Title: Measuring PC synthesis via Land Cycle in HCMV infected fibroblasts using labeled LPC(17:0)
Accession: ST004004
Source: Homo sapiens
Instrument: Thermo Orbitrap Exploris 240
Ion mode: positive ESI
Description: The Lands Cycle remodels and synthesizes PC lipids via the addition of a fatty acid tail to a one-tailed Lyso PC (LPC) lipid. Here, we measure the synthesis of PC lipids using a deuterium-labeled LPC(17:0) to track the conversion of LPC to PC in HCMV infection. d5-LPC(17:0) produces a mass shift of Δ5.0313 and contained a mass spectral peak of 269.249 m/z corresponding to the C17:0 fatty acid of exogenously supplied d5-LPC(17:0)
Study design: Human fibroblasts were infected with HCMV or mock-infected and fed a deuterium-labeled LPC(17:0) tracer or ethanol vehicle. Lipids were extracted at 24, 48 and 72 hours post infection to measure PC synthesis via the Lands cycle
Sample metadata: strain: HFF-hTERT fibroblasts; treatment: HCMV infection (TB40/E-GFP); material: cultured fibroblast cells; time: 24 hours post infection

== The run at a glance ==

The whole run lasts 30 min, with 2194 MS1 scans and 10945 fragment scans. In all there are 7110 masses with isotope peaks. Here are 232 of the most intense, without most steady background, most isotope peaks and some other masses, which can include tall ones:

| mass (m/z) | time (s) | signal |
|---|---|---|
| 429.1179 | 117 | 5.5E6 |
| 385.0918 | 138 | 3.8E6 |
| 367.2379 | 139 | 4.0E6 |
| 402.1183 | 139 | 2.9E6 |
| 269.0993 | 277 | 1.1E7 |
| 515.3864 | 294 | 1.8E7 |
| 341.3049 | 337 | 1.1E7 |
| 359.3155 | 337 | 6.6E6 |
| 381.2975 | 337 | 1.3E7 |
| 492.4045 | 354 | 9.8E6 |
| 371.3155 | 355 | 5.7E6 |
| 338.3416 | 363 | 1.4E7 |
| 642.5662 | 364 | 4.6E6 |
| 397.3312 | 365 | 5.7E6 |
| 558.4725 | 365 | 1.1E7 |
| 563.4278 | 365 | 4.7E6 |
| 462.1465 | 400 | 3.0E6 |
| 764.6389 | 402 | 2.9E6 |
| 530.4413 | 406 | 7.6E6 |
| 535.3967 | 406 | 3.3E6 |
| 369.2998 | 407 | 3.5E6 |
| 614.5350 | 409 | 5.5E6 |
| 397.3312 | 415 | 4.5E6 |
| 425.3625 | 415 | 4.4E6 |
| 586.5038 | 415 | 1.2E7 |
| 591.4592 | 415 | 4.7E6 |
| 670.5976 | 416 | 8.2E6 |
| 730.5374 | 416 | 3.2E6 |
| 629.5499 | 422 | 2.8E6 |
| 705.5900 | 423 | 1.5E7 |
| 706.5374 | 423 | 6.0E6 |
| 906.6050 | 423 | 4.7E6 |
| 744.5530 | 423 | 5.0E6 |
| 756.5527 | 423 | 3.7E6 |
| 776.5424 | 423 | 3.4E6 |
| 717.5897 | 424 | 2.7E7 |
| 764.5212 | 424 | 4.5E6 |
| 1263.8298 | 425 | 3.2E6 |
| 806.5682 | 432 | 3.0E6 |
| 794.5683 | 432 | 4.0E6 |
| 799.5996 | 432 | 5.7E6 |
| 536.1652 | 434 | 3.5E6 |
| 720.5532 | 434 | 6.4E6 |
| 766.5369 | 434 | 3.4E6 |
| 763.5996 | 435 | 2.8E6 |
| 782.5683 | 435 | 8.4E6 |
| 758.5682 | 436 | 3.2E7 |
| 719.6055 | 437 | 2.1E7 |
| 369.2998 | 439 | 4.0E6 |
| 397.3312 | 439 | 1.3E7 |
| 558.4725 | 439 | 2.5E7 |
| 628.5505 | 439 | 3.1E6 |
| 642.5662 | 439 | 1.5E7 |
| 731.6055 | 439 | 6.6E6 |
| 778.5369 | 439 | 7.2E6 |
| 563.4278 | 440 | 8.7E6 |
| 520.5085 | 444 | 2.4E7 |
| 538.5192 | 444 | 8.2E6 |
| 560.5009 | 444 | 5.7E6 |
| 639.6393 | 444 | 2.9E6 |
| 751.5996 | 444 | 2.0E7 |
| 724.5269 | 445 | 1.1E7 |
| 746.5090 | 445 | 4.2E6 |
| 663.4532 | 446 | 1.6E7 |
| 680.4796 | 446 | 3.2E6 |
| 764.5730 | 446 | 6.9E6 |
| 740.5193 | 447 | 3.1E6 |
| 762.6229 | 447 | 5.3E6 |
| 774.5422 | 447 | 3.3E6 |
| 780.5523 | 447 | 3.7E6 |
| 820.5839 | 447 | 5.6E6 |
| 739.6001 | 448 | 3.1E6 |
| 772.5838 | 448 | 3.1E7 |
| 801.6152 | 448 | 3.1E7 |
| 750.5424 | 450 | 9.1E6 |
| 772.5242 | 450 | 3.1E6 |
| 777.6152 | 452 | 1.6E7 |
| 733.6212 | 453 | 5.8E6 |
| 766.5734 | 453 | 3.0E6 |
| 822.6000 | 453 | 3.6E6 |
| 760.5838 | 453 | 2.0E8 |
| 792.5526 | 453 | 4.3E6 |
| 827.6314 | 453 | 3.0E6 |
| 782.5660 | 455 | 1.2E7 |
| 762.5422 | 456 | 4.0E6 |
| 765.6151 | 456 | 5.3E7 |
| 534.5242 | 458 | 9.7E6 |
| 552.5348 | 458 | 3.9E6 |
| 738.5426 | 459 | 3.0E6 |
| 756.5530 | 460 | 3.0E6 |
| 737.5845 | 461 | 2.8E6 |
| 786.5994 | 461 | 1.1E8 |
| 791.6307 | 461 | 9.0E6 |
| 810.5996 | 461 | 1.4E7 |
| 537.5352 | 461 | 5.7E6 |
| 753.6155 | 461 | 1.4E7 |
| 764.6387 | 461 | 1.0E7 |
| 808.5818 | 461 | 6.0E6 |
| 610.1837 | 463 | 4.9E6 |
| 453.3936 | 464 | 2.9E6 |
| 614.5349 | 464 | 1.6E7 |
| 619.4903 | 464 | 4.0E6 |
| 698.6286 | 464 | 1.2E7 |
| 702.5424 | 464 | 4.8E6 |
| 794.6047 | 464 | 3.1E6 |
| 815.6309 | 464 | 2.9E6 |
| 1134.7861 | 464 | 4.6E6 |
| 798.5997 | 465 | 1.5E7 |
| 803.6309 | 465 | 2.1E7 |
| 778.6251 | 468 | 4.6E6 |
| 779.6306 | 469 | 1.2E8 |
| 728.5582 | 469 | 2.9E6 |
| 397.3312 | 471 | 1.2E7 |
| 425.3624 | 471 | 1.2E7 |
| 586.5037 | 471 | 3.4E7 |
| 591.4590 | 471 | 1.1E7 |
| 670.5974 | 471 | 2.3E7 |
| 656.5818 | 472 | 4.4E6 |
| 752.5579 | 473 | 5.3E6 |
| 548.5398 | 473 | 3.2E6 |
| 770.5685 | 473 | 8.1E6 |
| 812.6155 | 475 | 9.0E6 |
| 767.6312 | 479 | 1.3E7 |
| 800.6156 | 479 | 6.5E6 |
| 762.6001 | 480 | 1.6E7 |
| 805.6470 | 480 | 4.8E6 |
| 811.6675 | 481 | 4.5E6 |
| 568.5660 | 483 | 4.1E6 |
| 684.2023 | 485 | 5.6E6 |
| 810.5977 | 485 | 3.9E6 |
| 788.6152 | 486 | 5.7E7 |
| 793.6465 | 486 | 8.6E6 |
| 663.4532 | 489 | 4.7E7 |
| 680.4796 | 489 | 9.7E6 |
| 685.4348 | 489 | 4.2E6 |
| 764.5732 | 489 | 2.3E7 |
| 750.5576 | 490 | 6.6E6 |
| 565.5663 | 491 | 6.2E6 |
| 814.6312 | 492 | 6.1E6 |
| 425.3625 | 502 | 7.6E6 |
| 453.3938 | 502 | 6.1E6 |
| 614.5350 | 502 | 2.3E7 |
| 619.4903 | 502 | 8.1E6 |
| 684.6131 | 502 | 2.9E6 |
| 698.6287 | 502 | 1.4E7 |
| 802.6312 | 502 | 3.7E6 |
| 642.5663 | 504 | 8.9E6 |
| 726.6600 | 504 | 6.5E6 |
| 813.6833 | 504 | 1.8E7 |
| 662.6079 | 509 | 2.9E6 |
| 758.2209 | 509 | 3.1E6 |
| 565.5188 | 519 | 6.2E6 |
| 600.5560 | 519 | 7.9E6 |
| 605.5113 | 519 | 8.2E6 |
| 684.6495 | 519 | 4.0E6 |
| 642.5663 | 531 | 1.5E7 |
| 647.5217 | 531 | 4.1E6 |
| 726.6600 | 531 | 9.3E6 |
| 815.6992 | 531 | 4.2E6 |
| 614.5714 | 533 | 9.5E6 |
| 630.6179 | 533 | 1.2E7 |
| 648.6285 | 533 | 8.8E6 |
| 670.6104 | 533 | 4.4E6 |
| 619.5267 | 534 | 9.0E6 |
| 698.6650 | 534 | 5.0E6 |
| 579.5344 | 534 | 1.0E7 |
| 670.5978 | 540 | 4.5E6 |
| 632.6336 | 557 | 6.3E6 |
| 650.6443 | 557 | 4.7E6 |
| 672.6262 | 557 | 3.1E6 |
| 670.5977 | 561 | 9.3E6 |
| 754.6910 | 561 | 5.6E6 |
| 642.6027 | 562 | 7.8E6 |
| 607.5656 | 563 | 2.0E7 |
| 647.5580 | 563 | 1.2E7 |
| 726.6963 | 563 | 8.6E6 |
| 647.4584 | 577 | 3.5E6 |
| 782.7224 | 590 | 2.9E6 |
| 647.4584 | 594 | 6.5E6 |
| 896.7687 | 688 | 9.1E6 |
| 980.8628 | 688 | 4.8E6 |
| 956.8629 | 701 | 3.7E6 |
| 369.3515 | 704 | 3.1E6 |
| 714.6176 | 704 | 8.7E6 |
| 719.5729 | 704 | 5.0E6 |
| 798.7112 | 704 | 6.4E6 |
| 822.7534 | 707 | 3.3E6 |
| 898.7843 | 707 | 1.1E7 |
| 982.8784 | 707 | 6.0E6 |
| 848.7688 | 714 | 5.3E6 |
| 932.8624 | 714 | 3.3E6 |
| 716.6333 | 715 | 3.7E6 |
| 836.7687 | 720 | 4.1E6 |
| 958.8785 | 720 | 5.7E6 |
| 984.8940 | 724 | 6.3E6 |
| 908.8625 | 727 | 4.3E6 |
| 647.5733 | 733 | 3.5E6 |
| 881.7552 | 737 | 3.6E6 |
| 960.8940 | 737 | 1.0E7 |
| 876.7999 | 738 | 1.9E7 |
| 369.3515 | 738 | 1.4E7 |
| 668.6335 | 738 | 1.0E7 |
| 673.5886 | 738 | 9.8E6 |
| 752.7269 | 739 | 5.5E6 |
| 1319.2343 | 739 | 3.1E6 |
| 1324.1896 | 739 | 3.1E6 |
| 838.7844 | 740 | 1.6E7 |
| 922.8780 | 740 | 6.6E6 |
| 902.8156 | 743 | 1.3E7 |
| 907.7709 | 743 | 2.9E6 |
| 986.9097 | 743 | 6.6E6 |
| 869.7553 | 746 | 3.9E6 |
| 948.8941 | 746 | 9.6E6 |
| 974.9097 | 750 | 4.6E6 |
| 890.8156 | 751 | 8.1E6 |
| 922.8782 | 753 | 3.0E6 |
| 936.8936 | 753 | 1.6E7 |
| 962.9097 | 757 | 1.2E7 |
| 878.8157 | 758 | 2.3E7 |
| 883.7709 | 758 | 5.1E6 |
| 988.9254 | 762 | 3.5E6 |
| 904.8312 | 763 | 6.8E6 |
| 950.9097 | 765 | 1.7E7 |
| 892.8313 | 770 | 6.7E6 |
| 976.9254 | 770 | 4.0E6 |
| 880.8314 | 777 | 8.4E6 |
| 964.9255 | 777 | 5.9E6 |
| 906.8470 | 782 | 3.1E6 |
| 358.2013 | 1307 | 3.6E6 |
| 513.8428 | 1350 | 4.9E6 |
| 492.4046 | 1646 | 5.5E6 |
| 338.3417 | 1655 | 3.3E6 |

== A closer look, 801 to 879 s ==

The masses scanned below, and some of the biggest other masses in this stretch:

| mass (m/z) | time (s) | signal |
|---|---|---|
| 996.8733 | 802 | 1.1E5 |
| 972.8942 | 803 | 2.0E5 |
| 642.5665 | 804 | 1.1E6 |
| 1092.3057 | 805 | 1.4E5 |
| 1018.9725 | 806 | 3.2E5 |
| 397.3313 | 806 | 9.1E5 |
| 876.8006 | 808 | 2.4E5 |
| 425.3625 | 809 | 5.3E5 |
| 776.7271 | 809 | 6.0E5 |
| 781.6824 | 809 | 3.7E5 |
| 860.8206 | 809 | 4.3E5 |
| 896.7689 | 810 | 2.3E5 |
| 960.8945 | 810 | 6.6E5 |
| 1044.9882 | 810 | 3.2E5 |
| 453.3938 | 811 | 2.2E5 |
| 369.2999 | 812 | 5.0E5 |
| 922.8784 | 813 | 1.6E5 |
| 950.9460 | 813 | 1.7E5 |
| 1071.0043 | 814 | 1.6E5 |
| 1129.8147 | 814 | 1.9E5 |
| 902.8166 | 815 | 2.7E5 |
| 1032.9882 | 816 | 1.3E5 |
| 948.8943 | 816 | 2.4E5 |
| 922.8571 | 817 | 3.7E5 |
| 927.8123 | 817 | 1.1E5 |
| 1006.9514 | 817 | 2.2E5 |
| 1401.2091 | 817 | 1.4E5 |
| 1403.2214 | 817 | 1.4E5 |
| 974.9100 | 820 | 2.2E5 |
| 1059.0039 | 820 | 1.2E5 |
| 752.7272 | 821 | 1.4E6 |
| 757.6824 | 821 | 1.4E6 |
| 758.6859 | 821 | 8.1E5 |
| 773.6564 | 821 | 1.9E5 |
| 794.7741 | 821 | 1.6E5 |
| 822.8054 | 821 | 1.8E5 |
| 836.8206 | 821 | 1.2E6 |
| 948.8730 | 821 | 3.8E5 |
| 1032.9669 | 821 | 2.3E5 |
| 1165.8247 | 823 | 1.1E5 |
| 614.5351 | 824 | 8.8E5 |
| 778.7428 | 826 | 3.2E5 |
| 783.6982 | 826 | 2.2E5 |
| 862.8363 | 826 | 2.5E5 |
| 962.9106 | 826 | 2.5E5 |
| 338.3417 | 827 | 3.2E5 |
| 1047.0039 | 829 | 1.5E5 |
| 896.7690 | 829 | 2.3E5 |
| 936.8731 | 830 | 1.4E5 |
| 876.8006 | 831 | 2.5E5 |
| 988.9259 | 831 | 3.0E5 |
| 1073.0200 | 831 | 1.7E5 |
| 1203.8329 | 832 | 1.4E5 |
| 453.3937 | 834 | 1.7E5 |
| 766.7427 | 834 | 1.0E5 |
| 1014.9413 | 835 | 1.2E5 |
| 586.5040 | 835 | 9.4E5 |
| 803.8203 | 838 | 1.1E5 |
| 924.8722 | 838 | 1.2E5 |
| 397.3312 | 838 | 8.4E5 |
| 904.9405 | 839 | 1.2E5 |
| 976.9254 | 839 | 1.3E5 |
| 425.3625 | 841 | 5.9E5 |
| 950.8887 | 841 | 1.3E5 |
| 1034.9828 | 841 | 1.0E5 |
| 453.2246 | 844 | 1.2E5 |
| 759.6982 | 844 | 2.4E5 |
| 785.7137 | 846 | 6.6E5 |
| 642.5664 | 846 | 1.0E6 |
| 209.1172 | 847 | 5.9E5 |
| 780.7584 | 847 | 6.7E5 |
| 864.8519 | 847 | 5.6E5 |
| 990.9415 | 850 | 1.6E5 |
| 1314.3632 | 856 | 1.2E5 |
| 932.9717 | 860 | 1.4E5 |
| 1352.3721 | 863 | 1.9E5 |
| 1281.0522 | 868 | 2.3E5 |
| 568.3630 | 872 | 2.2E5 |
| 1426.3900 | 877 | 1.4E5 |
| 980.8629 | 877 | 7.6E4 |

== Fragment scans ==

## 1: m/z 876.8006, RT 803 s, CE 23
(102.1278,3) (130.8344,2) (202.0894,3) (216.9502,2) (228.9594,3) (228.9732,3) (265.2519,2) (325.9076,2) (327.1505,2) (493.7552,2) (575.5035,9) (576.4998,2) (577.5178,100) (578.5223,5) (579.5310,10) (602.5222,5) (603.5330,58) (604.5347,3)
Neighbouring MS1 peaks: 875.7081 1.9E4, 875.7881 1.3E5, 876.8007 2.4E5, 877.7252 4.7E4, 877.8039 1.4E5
Lipid: TG 52:2 (C55H102O6, [M+NH4]+). Only the total of carbons and double bonds is known.
Assigned peaks:
  603.5330 C39H71O4+
  577.5178 C37H69O4+
  575.5035 C37H67O4+

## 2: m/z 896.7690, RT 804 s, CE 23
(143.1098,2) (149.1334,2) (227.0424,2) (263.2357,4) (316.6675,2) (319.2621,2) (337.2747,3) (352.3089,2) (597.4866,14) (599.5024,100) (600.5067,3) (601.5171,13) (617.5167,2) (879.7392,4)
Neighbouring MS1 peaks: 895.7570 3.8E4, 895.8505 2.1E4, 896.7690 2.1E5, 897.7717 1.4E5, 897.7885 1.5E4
triacylglycerol; TG 54:6; C57H98O6; [M+NH4]+.
Assigned peaks:
  601.5171 C39H69O4+
  599.5024 C39H67O4+
  597.4866 C39H65O4+

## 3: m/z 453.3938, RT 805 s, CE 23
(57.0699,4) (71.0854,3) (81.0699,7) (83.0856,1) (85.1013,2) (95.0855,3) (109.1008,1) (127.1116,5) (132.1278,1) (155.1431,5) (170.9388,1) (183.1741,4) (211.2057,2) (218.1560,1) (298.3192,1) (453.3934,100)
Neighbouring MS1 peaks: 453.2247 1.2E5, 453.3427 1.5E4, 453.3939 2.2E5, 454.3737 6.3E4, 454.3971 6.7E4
Composition C28H53O4+; not identified further. May be an in-source fragment.
Assigned peaks:
  453.3934 precursor
  211.2057 C14H27O+
  183.1741 C12H23O+
  155.1431 C10H19O+
  127.1116 C8H15O+
  109.1008 C8H13+
  95.0855 C7H11+
  85.1013 C6H13+
  83.0856 C6H11+
  81.0699 C6H9+
  71.0854 C5H11+
  57.0699 C4H9+

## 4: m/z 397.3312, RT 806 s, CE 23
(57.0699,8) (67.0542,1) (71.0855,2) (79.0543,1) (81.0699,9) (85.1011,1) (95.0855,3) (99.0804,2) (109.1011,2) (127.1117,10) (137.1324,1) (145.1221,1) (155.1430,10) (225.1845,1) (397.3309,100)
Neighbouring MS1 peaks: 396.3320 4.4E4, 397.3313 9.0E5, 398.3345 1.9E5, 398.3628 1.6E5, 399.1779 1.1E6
Composition C24H45O4+; not identified further. Class: Fatty Acyls. May be an in-source fragment.
Assigned peaks:
  397.3309 precursor
  225.1845 C14H25O2+ (C10H20O2 lost)
  155.1430 C10H19O+
  145.1221 C8H17O2+
  137.1324 C10H17+
  127.1117 C8H15O+
  109.1011 C8H13+
  99.0804 C6H11O+
  95.0855 C7H11+
  85.1011 C6H13+
  81.0699 C6H9+
  79.0543 C6H7+
  71.0855 C5H11+
  67.0542 C5H7+
  57.0699 C4H9+

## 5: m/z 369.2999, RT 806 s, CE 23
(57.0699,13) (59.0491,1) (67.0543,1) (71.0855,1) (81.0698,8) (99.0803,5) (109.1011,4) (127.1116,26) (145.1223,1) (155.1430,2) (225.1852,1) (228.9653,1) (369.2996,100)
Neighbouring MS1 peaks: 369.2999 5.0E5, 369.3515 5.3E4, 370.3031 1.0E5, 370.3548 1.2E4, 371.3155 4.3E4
Composition C22H41O4+; not identified further. Class: Fatty Acyls.
Assigned peaks:
  369.2996 precursor
  155.1430 C10H19O+
  127.1116 C8H15O+
  109.1011 C8H13+
  99.0803 C6H11O+
  81.0698 C6H9+
  57.0699 C4H9+

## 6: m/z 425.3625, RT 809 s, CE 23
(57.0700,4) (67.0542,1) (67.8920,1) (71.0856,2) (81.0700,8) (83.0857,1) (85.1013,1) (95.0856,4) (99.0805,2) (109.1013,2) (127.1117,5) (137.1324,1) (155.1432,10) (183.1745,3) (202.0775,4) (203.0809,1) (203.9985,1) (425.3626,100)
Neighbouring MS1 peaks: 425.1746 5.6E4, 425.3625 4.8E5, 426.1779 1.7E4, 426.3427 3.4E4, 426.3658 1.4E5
Composition C26H49O4+; not identified further.
Assigned peaks:
  425.3626 precursor
  183.1745 C12H23O+
  155.1432 C10H19O+
  137.1324 C10H17+
  127.1117 C8H15O+
  109.1013 C8H13+
  99.0805 C6H11O+
  95.0856 C7H11+
  85.1013 C6H13+
  83.0857 C6H11+
  81.0700 C6H9+
  71.0856 C5H11+
  67.0542 C5H7+
  57.0700 C4H9+

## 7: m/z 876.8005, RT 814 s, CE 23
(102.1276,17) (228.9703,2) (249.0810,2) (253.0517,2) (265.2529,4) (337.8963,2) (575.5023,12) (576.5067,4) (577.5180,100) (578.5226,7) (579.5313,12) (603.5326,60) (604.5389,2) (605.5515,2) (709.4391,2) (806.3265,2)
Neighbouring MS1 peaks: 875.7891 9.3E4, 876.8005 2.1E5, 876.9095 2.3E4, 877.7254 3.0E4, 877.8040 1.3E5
Composition C55H106NO6+; not identified further. Class: Glycerolipids.
Assigned peaks:
  577.5180 C37H69O4+
  575.5023 C37H67O4+
  265.2529 C18H33O+

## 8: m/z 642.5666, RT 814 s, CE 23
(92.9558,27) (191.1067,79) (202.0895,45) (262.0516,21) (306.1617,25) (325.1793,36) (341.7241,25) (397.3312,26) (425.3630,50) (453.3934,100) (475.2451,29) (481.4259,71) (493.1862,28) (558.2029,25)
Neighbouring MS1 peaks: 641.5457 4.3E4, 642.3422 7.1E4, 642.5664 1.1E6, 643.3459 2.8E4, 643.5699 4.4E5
Ion formula probably C38H76NO6+.
Assigned peaks:
  481.4259 C30H57O4+ (C8H19NO2 lost)
  453.3934 C28H53O4+ (C10H23NO2 lost)
  425.3630 C26H49O4+
  397.3312 C24H45O4+
  191.1067 C12H15O2+

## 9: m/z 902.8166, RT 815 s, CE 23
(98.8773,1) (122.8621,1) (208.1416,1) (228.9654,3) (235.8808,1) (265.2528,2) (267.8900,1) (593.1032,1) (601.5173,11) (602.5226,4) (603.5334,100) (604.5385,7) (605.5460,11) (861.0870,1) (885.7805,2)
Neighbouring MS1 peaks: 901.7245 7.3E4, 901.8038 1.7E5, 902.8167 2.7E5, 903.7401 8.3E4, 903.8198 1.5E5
Lipid: TG 54:3 (C57H104O6, [M+NH4]+).
Assigned peaks:
  603.5334 C39H71O4+
  601.5173 C39H69O4+

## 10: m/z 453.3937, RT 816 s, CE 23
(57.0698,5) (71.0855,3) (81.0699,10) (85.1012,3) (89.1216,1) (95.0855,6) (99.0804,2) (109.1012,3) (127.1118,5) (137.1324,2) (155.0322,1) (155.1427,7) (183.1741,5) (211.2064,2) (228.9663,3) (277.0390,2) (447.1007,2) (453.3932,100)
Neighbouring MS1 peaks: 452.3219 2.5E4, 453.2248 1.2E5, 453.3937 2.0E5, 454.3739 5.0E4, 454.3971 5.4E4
Composition C28H53O4+; not identified further. May be an in-source fragment.
Assigned peaks:
  453.3932 precursor
  211.2064 C14H27O+
  183.1741 C12H23O+
  155.1427 C10H19O+
  137.1324 C10H17+
  127.1118 C8H15O+
  109.1012 C8H13+
  99.0804 C6H11O+
  95.0855 C7H11+
  85.1012 C6H13+
  81.0699 C6H9+
  71.0855 C5H11+
  57.0698 C4H9+

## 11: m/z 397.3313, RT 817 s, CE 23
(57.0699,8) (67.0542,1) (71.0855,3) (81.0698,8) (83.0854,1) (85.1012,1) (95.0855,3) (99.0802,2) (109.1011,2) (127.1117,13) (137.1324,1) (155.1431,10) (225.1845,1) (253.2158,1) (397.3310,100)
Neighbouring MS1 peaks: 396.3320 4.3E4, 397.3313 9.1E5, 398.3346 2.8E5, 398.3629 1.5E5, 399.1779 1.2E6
Composition C24H45O4+; not identified further. Class: Fatty Acyls. May be an in-source fragment.
Assigned peaks:
  397.3310 precursor
  253.2158 C16H29O2+ (C8H16O2 lost)
  225.1845 C14H25O2+ (C10H20O2 lost)
  155.1431 C10H19O+
  137.1324 C10H17+
  127.1117 C8H15O+
  109.1011 C8H13+
  99.0802 C6H11O+
  95.0855 C7H11+
  85.1012 C6H13+
  81.0698 C6H9+
  71.0855 C5H11+
  67.0542 C5H7+
  57.0699 C4H9+

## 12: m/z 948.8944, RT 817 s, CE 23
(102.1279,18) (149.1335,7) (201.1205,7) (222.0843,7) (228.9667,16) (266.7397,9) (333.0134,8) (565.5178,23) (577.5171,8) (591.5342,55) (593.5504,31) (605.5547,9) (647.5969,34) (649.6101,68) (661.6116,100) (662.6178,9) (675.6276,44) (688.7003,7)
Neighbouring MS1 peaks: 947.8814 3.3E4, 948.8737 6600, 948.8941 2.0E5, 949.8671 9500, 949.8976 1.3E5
Composition C60H118NO6+; not identified further. Class: Glycerolipids.
Assigned peaks:
  675.6276 C44H83O4+
  661.6116 C43H81O4+
  647.5969 C42H79O4+
  593.5504 C38H73O4+
  591.5342 C38H71O4+
  565.5178 C36H69O4+

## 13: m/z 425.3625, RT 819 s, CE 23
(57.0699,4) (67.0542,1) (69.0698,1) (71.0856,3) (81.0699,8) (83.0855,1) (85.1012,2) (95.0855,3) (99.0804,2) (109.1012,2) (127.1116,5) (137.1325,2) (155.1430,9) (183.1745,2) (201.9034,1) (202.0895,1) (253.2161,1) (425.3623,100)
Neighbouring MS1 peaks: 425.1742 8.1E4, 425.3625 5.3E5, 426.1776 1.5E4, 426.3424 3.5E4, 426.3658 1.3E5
Composition C26H49O4+; not identified further. May be an in-source fragment.
Assigned peaks:
  425.3623 precursor
  253.2161 C16H29O2+ (C10H20O2 lost)
  183.1745 C12H23O+
  155.1430 C10H19O+
  137.1325 C10H17+
  127.1116 C8H15O+
  109.1012 C8H13+
  99.0804 C6H11O+
  95.0855 C7H11+
  85.1012 C6H13+
  83.0855 C6H11+
  81.0699 C6H9+
  71.0856 C5H11+
  69.0698 C5H9+
  67.0542 C5H7+
  57.0699 C4H9+

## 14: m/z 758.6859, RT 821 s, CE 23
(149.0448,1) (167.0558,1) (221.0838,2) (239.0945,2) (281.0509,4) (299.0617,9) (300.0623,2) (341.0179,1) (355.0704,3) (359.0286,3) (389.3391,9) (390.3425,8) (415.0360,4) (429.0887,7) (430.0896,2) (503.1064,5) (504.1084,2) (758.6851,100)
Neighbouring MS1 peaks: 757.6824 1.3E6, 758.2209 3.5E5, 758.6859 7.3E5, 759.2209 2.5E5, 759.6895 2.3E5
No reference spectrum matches. No confident formula.

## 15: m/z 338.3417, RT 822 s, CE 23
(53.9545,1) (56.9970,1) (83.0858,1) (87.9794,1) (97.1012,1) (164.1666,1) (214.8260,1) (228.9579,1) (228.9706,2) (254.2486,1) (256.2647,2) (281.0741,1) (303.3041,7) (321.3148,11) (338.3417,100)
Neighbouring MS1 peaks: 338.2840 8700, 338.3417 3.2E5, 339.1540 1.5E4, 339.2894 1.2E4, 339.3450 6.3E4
Composition C22H44NO+; not identified further.
Assigned peaks:
  338.3417 precursor
  321.3148 C22H41O+ (NH3 lost)
  303.3041 C22H39+ (H2O + NH3 lost)
  254.2486 C16H32NO+ (C6H12 lost)
  97.1012 C7H13+
  83.0858 C6H11+

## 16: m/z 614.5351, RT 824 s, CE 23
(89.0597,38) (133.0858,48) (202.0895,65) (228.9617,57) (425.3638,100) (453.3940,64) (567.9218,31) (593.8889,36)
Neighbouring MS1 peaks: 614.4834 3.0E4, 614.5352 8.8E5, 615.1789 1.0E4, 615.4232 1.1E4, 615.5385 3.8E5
Ion formula probably C36H72NO6+.
Assigned peaks:
  453.3940 C28H53O4+ (C8H19NO2 lost)
  425.3638 C26H49O4+ (C10H23NO2 lost)

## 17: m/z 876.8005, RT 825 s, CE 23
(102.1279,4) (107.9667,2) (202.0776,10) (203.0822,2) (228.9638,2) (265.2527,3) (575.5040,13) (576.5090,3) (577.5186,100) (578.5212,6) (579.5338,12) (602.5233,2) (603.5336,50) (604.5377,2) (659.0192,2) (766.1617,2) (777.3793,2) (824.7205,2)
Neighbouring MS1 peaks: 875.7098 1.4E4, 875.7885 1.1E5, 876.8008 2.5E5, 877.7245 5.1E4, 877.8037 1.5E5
Lipid: TG 52:2 (C55H102O6, [M+NH4]+).
Assigned peaks:
  603.5336 C39H71O4+
  579.5338 C37H71O4+
  577.5186 C37H69O4+
  575.5040 C37H67O4+
  102.1279 C6H16N+

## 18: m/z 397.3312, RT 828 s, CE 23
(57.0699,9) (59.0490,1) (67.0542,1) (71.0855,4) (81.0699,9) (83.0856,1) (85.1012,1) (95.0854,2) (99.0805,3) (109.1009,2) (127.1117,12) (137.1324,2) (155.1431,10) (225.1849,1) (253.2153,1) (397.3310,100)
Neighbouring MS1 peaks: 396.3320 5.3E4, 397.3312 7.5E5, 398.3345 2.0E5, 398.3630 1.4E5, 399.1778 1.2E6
Composition C24H45O4+; not identified further. Class: Fatty Acyls. May be an in-source fragment.
Assigned peaks:
  397.3310 precursor
  253.2153 C16H29O2+ (C8H16O2 lost)
  225.1849 C14H25O2+ (C10H20O2 lost)
  155.1431 C10H19O+
  137.1324 C10H17+
  127.1117 C8H15O+
  109.1009 C8H13+
  99.0805 C6H11O+
  95.0854 C7H11+
  85.1012 C6H13+
  83.0856 C6H11+
  81.0699 C6H9+
  71.0855 C5H11+
  67.0542 C5H7+
  59.0490 C3H7O+
  57.0699 C4H9+

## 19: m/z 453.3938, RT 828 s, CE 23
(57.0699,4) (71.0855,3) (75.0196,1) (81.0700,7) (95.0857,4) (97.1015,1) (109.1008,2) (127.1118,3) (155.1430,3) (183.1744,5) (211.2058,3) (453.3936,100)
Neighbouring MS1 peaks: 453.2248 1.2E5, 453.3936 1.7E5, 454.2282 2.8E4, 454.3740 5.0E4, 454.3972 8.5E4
Composition C28H53O4+; not identified further. May be an in-source fragment.
Assigned peaks:
  453.3936 precursor
  211.2058 C14H27O+
  183.1744 C12H23O+
  155.1430 C10H19O+
  127.1118 C8H15O+
  109.1008 C8H13+
  97.1015 C7H13+
  95.0857 C7H11+
  81.0700 C6H9+
  71.0855 C5H11+
  57.0699 C4H9+

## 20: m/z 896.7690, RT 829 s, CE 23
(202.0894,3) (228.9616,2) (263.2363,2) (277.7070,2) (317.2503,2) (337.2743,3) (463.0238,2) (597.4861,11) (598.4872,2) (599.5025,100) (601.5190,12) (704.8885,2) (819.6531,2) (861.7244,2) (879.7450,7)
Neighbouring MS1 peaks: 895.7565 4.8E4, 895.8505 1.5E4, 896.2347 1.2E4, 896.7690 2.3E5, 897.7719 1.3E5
Lipid: TG 54:6 (C57H98O6, [M+NH4]+).
Assigned peaks:
  879.7450 C57H99O6+ (NH3 lost)
  601.5190 C39H69O4+
  599.5025 C39H67O4+
  597.4861 C39H65O4+

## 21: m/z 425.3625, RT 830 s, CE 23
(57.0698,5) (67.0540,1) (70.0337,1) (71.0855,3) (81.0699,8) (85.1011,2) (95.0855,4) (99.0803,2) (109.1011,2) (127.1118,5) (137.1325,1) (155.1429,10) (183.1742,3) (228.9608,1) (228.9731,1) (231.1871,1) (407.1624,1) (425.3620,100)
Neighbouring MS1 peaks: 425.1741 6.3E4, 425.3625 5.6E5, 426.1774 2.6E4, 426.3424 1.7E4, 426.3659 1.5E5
Composition C26H49O4+; not identified further. May be an in-source fragment.
Assigned peaks:
  425.3620 precursor
  183.1742 C12H23O+
  155.1429 C10H19O+
  137.1325 C10H17+
  127.1118 C8H15O+
  109.1011 C8H13+
  99.0803 C6H11O+
  95.0855 C7H11+
  85.1011 C6H13+
  81.0699 C6H9+
  71.0855 C5H11+
  67.0540 C5H7+
  57.0698 C4H9+

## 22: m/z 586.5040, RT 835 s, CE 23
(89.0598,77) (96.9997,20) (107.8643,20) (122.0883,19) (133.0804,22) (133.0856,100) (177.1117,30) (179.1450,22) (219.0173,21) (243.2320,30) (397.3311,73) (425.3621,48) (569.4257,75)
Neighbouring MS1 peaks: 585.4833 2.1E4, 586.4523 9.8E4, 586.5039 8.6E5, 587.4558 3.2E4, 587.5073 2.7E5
Ion formula probably C34H68NO6+.
Assigned peaks:
  425.3621 C26H49O4+ (C8H19NO2 lost)
  397.3311 C24H45O4+ (C10H23NO2 lost)
  243.2320 C15H31O2+

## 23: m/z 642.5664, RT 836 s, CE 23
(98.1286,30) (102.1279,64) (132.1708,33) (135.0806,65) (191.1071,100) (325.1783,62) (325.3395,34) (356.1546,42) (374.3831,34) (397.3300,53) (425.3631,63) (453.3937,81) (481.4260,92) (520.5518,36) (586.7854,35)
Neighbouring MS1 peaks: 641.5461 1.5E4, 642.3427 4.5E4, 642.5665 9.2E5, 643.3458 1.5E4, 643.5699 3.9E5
Composition C38H76NO6+; not identified further. Class: Glycerolipids.
Assigned peaks:
  481.4260 C30H57O4+ (C8H19NO2 lost)
  453.3937 C28H53O4+ (C10H23NO2 lost)
  425.3631 C26H49O4+
  397.3300 C24H45O4+
  191.1071 C12H15O2+
  135.0806 C9H11O+

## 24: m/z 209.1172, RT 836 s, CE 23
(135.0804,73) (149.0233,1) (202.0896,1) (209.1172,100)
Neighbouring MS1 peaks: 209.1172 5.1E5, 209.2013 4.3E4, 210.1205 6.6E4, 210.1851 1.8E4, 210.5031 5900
Composition C12H17O3+; not identified further.
Assigned peaks:
  209.1172 precursor
  135.0804 C9H11O+ (C3H6O2 lost)

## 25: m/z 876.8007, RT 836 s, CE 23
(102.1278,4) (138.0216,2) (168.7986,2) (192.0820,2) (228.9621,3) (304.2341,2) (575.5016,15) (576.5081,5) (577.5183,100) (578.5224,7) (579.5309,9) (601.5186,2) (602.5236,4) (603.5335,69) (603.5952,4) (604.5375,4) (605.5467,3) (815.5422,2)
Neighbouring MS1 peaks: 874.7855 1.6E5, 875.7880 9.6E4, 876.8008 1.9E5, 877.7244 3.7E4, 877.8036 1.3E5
Level 3: TG 52:2 | C55H102O6 | [M+NH4]+.
Assigned peaks:
  603.5335 C39H71O4+
  577.5183 C37H69O4+
  575.5016 C37H67O4+
  102.1278 C6H16N+

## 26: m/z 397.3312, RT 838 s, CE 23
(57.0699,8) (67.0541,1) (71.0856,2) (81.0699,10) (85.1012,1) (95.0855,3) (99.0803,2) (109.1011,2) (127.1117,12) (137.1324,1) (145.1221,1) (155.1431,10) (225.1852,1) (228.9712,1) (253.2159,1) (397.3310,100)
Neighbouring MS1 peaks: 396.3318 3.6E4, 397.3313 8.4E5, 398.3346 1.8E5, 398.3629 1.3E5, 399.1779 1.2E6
Composition C24H45O4+; not identified further. Class: Fatty Acyls. May be an in-source fragment.
Assigned peaks:
  397.3310 precursor
  253.2159 C16H29O2+ (C8H16O2 lost)
  225.1852 C14H25O2+ (C10H20O2 lost)
  155.1431 C10H19O+
  145.1221 C8H17O2+
  137.1324 C10H17+
  127.1117 C8H15O+
  109.1011 C8H13+
  99.0803 C6H11O+
  95.0855 C7H11+
  85.1012 C6H13+
  81.0699 C6H9+
  71.0856 C5H11+
  67.0541 C5H7+
  57.0699 C4H9+

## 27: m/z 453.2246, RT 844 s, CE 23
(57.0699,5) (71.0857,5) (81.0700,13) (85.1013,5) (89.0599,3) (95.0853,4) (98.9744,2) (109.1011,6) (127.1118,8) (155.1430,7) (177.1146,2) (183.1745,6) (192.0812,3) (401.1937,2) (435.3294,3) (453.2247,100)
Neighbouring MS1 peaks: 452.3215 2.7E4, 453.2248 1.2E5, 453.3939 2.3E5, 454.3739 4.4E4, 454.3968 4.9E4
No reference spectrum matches. No confident formula. The spectrum may be mixed.

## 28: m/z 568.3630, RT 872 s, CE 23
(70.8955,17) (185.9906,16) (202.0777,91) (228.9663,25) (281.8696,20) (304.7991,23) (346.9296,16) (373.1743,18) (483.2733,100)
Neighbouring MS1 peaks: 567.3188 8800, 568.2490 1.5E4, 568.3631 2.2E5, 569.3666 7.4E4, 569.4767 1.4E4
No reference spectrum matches. Tentative formulas, best first: C34H50NO6+ 0.24.

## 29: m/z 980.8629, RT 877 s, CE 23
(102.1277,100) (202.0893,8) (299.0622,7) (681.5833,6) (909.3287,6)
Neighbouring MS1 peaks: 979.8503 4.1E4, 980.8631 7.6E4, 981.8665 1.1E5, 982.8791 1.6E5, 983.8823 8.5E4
Composition C63H114NO6+; not identified further. Class: Glycerolipids.
Assigned peaks:
  681.5833 C45H77O4+

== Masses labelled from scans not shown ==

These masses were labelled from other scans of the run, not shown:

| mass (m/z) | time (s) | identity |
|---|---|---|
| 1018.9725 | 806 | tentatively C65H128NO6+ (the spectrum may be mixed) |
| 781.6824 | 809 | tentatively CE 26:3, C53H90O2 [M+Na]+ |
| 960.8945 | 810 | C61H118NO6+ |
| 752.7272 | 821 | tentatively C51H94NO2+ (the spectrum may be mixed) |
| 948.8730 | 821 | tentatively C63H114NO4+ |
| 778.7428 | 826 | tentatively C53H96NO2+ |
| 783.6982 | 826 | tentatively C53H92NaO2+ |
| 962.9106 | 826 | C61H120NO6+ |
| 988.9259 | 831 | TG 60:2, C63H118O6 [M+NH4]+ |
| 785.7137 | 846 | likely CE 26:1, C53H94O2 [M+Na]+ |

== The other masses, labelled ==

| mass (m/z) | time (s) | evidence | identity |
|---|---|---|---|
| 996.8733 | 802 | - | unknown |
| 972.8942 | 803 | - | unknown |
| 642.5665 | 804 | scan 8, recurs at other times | tentatively C38H76NO6+ (perhaps background, or a peak's tail) |
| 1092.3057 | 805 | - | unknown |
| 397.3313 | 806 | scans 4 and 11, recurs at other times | C24H45O4+ (perhaps background, or a peak's tail) |
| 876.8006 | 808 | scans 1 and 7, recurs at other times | TG 52:2, C55H102O6 [M+NH4]+ (perhaps background, or a peak's tail) |
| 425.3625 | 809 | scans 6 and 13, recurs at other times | C26H49O4+ (perhaps background, or a peak's tail) |
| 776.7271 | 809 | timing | probably [M+NH4]+ of the molecule that gives 781.6824 (tentatively CE 26:3) |
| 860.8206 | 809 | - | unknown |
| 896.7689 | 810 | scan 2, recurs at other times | TG 54:6, C57H98O6 [M+NH4]+ (perhaps background, or a peak's tail) |
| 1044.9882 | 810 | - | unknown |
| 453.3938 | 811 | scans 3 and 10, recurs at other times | C28H53O4+ (perhaps background, or a peak's tail) |
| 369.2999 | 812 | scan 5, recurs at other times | C22H41O4+ (perhaps background, or a peak's tail) |
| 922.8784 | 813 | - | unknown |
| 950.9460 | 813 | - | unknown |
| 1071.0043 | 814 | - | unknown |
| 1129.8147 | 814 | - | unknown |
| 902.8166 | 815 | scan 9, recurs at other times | TG 54:3, C57H104O6 [M+NH4]+ (perhaps background, or a peak's tail) |
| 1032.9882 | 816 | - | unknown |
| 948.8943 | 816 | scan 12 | C60H118NO6+ |
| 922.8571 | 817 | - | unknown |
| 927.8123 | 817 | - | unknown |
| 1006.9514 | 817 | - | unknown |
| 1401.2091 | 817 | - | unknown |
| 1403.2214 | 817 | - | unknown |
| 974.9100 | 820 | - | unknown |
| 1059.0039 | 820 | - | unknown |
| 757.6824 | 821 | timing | probably [M+Na]+ of the molecule that gives 752.7272 (tentatively C51H90O2) |
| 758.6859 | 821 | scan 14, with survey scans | probably an isotope peak of 757.6824 |
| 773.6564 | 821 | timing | probably [M+K]+ of the molecule that gives 752.7272 (tentatively C51H90O2) |
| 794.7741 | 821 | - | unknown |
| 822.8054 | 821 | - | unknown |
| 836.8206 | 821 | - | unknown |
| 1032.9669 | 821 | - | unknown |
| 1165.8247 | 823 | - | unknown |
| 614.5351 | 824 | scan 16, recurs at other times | tentatively C36H72NO6+ (perhaps background, or a peak's tail) |
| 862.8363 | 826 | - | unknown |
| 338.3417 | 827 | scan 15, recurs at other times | C22H44NO+ (perhaps background, or a peak's tail) |
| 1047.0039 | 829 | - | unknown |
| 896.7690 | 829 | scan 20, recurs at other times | TG 54:6, C57H98O6 [M+NH4]+ (perhaps background, or a peak's tail) |
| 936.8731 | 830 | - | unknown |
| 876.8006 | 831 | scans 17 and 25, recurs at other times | TG 52:2, C55H102O6 [M+NH4]+ (perhaps background, or a peak's tail) |
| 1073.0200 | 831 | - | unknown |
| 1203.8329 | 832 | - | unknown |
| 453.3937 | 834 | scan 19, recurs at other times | C28H53O4+ (perhaps background, or a peak's tail) |
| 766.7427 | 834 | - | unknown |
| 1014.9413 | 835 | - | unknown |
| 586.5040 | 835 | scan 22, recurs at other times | tentatively C34H68NO6+ (perhaps background, or a peak's tail) |
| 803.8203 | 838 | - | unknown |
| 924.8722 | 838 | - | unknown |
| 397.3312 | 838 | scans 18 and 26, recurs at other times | C24H45O4+ (perhaps background, or a peak's tail) |
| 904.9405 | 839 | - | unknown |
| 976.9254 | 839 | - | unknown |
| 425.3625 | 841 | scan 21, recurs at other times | C26H49O4+ (perhaps background, or a peak's tail) |
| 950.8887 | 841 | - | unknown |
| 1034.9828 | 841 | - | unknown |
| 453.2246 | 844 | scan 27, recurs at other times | unknown (perhaps background, or a peak's tail) |
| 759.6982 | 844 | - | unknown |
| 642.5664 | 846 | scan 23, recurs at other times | C38H76NO6+ (perhaps background, or a peak's tail) |
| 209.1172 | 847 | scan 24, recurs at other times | C12H17O3+ (perhaps background, or a peak's tail) |
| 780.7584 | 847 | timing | probably [M+NH4]+ of the molecule that gives 785.7137 (likely CE 26:1) |
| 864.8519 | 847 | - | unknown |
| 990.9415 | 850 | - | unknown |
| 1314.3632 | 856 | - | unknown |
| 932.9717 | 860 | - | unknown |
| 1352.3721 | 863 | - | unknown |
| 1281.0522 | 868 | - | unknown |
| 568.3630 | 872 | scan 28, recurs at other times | unknown (perhaps background, or a peak's tail) |
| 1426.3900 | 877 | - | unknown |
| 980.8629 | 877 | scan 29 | C63H114NO6+ |

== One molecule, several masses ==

- At 809 s, 2 masses probably come from one molecule, tentatively CE 26:3 (C53H90O2): 781.6824 [M+Na]+ and 776.7271 [M+NH4]+.
- At 821 s, 3 masses probably come from one molecule, C51H90O2: 752.7272 [M+NH4]+, 757.6824 [M+Na]+ and 773.6564 [M+K]+.
- At 846 s, 2 masses probably come from one molecule, likely CE 26:1 (C53H94O2): 785.7137 [M+Na]+ and 780.7584 [M+NH4]+.